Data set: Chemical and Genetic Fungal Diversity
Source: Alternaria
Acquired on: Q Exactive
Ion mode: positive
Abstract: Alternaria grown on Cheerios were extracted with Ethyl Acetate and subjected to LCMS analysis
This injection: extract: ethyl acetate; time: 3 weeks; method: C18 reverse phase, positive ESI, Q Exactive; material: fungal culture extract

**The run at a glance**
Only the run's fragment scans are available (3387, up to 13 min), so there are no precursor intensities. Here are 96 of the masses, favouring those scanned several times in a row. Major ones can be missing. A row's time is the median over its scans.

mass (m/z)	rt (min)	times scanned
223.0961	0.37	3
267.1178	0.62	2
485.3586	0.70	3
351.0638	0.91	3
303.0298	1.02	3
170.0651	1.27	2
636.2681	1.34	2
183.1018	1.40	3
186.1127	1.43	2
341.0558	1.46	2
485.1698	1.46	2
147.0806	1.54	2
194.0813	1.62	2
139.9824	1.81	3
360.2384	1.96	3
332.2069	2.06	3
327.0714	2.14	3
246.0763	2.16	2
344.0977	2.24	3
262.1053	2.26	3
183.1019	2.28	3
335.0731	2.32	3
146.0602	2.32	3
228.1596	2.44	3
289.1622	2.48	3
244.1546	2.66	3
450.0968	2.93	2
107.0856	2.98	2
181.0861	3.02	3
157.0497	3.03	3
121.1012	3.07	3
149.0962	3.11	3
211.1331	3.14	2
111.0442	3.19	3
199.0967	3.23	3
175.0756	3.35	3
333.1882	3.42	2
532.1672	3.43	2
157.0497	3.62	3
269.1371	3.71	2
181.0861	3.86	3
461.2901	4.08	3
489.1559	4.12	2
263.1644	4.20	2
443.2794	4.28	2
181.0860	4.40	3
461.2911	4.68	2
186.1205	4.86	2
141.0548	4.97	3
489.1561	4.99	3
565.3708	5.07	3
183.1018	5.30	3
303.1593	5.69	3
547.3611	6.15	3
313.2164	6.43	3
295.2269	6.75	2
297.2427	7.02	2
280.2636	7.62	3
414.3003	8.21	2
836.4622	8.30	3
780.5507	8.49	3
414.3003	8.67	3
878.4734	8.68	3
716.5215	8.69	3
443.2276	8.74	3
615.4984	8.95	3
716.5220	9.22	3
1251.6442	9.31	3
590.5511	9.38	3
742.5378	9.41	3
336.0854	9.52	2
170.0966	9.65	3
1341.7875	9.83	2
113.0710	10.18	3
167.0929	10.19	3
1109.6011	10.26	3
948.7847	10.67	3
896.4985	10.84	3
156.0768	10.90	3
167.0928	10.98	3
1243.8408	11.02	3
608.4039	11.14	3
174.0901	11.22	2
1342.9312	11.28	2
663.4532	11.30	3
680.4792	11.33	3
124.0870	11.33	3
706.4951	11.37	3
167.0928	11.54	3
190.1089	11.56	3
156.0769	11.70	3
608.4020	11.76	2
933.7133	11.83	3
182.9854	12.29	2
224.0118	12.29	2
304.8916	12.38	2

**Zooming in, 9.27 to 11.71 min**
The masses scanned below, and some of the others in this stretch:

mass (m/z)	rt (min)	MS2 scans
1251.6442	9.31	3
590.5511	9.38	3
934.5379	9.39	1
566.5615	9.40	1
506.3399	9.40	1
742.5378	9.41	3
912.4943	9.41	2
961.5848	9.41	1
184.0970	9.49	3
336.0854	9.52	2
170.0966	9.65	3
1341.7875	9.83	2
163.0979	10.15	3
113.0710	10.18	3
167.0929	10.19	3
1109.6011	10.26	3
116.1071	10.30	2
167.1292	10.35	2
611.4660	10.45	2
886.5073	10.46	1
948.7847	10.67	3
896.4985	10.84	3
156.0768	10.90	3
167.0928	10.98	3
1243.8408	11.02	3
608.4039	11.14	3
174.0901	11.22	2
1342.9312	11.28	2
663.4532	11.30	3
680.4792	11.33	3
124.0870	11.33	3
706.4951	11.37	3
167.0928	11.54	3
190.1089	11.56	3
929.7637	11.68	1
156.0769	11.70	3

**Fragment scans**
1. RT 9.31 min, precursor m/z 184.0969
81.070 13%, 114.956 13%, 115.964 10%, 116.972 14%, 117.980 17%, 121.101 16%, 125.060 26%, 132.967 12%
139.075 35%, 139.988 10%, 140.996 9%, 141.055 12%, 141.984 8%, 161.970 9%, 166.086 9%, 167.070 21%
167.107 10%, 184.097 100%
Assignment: Composition C9H14NO3+; not identified further.

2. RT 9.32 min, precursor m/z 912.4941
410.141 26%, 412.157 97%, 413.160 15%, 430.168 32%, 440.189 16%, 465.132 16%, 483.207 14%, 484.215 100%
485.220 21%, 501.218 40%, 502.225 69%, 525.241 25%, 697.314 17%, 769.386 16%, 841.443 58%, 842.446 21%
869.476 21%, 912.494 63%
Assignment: Not annotated.

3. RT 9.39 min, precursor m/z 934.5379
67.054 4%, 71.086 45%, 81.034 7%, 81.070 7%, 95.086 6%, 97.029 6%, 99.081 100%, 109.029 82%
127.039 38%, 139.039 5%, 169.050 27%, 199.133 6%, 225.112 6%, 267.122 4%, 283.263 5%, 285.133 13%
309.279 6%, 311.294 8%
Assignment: Likely formula C46H76O18 ([M+NH4]+, ion C46H80NO18+). Estimated probability 0.89.
Assigned peaks:
m/z 311.294 C20H39O2+
m/z 309.279 C20H37O2+
m/z 285.133 C14H21O6+
m/z 283.263 C18H35O2+
m/z 267.122 C14H19O5+
m/z 225.112 C12H17O4+
m/z 199.133 C11H19O3+
m/z 169.050 C8H9O4+
m/z 139.039 C7H7O3+
m/z 127.039 C6H7O3+
m/z 109.029 C6H5O2+
m/z 99.081 C6H11O+
m/z 97.029 C5H5O2+
m/z 95.086 C7H11+
m/z 81.070 C6H9+
m/z 81.034 C5H5O+
m/z 71.086 C5H11+
m/z 67.054 C5H7+

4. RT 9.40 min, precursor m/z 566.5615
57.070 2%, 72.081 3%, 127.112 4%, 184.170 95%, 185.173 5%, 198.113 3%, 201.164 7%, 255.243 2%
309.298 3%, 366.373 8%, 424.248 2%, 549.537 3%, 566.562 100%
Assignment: Likely formula C35H71N3O2 ([M+H]+, ion C35H72N3O2+). Estimated probability 0.86.
Assigned peaks:
m/z 566.562 precursor
m/z 366.373 C24H48NO+
m/z 201.164 C15H21+
m/z 184.170 C11H22NO+
m/z 127.112 C8H15O+
Chance of each structure for C35H71N3O2 [M+H]+:
CCCCCCCCCCCCCCCCCCCC(=O)NCCCCNCCCNC(=O)CCCCCCC (in silico) (0.14)
not listed (0.86)

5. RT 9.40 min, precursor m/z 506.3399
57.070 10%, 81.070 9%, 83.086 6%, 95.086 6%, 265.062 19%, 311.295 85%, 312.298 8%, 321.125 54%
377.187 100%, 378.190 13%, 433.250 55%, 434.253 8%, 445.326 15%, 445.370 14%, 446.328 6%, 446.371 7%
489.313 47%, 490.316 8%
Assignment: Tentative composition C29H49NO4P+. Estimated probability 0.51.
Assigned peaks:
m/z 489.313 C29H46O4P+ (NH3 lost)
m/z 433.250 C25H38O4P+ (C4H11N lost)
m/z 377.187 C21H30O4P+
m/z 321.125 C17H22O4P+
m/z 265.062 C13H14O4P+
m/z 95.086 C7H11+
m/z 83.086 C6H11+
m/z 81.070 C6H9+
m/z 57.070 C4H9+

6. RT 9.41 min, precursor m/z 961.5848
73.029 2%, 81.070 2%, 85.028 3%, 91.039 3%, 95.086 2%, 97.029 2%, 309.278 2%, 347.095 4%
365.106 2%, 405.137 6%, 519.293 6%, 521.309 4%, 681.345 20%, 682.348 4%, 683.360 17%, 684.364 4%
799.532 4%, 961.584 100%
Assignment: Tentative composition C48H85N2O17+. This ion alone may not settle the call. Estimated probability 0.63.
Assigned peaks:
m/z 961.584 precursor
m/z 799.532 C42H75N2O12+
m/z 683.360 C30H55N2O15+
m/z 681.345 C30H53N2O15+
m/z 519.293 C24H43N2O10+
m/z 405.137 C27H19NO3+•
m/z 347.095 C24H13NO2+•
m/z 309.278 C20H37O2+
m/z 97.029 C5H5O2+
m/z 95.086 C7H11+
m/z 91.039 C3H7O3+
m/z 85.028 C4H5O2+
m/z 81.070 C6H9+
m/z 73.029 C3H5O2+

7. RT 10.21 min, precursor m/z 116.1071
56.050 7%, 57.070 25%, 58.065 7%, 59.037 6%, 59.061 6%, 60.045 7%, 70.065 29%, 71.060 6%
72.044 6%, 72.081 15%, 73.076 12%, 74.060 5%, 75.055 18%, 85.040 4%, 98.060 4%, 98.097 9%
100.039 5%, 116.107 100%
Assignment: Composition C6H14NO+; not identified further. Estimated probability 1.00.
Assigned peaks:
m/z 116.107 precursor
m/z 98.097 C6H12N+ (H2O lost)
m/z 74.060 C3H8NO+ (C3H6 lost)
m/z 72.081 C4H10N+ (C2H4O lost)
m/z 72.044 C3H6NO+ (C3H8 lost)
m/z 70.065 C4H8N+ (C2H6O lost)
m/z 60.045 C2H6NO+ (C4H8 lost)
m/z 58.065 C3H8N+ (C3H6O lost)
m/z 57.070 C4H9+ (C2H5NO lost)
m/z 56.050 C3H6N+ (C3H8O lost)

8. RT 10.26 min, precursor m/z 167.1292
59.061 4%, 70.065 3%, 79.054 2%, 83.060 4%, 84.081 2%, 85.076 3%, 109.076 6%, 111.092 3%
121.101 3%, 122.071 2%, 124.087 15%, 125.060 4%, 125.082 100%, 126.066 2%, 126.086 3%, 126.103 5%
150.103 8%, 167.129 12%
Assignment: Composition C8H15N4+; not identified further. Estimated probability 1.00.
Assigned peaks:
m/z 167.129 precursor
m/z 150.103 C8H12N3+ (NH3 lost)
m/z 126.103 C6H12N3+ (C2H3N lost)
m/z 125.082 C5H9N4+ (C3H6 lost)
m/z 124.087 C6H10N3+ (C2H5N lost)
m/z 109.076 C6H9N2+ (C2H6N2 lost)
m/z 83.060 C4H7N2+ (C4H8N2 lost)

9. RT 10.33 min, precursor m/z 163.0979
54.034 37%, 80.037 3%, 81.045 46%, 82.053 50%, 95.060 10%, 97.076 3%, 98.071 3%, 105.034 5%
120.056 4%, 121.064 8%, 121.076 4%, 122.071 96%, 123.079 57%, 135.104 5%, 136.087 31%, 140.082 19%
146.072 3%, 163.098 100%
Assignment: Composition C8H11N4+; not identified further. Estimated probability 1.00.
Assigned peaks:
m/z 163.098 precursor
m/z 136.087 C7H10N3+ (HCN lost)
m/z 123.079 C6H9N3+•
m/z 122.071 C6H8N3+ (C2H3N lost)
m/z 120.056 C6H6N3+ (C2H5N lost)
m/z 95.060 C5H7N2+ (C3H4N2 lost)
m/z 81.045 C4H5N2+ (C4H6N2 lost)
m/z 54.034 C3H4N+

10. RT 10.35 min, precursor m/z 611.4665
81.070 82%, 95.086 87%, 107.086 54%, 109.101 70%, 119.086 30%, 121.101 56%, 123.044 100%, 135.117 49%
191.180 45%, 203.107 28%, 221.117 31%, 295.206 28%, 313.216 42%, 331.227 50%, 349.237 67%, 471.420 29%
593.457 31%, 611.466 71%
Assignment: Tentative composition C39H63O5+. This ion alone may not settle the call. Estimated probability 0.74.
Assigned peaks:
m/z 611.466 precursor
m/z 593.457 C39H61O4+ (H2O lost)
m/z 471.420 C32H55O2+
m/z 349.237 C21H33O4+
m/z 331.227 C21H31O3+
m/z 313.216 C21H29O2+
m/z 295.206 C21H27O+
m/z 221.117 C13H17O3+
m/z 203.107 C13H15O2+
m/z 191.180 C14H23+
m/z 135.117 C10H15+
m/z 123.044 C7H7O2+
m/z 121.101 C9H13+
m/z 119.086 C9H11+
m/z 109.101 C8H13+
m/z 107.086 C8H11+
m/z 95.086 C7H11+
m/z 81.070 C6H9+

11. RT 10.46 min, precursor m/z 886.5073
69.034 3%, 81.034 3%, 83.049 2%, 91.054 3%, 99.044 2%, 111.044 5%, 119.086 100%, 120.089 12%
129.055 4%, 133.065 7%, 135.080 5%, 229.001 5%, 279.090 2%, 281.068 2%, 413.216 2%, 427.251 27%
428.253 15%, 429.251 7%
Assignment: Low-mass fragments fit 135.080 C9H11O+, 119.086 C9H11+, 111.044 C6H7O2+.

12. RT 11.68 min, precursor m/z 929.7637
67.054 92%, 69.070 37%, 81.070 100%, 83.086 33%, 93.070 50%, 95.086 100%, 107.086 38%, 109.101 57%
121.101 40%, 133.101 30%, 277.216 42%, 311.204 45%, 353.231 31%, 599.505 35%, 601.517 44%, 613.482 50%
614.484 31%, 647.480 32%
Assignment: Tentative composition C57H102NO8+.

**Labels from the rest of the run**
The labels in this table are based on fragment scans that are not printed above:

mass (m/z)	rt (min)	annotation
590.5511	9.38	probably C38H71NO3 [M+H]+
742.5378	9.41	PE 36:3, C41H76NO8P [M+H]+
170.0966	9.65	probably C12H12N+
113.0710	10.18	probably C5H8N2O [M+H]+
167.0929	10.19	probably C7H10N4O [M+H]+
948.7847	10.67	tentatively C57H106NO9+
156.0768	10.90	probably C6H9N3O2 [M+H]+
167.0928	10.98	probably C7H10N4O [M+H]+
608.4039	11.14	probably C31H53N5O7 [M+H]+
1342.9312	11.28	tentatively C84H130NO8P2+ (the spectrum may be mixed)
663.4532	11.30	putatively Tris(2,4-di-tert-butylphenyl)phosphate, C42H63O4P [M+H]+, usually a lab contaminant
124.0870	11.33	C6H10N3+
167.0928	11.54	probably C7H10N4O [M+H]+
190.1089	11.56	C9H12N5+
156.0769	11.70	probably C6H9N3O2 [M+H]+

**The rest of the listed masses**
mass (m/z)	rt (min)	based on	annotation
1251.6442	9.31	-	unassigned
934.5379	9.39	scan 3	probably C46H76O18 [M+NH4]+
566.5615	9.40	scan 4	probably C35H71N3O2 [M+H]+
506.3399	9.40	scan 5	tentatively C29H49NO4P+
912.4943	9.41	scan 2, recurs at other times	unassigned (perhaps background, or a peak's tail)
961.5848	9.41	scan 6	tentatively C48H85N2O17+
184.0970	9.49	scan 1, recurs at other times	probably C9H14NO3+ (perhaps background, or a peak's tail)
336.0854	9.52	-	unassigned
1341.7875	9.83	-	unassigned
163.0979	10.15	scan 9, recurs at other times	C8H11N4+ (perhaps background, or a peak's tail)
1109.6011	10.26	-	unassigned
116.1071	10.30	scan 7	C6H14NO+
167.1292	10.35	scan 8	C8H15N4+
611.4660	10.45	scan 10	tentatively C39H63O5+
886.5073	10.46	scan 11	unassigned
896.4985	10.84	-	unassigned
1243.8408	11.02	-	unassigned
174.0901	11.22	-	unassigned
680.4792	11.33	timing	probably [M+NH4]+ of the molecule that gives 663.4532 (putatively Tris(2,4-di-tert-butylphenyl)phosphate), usually a lab contaminant
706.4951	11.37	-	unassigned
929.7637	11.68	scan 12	perhaps an isotope peak of C57H102NO8+

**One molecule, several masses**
- At 11.30 min, 2 masses probably come from one molecule, putatively Tris(2,4-di-tert-butylphenyl)phosphate (C42H63O4P), usually a lab contaminant: 663.4532 [M+H]+ and 680.4792 [M+NH4]+.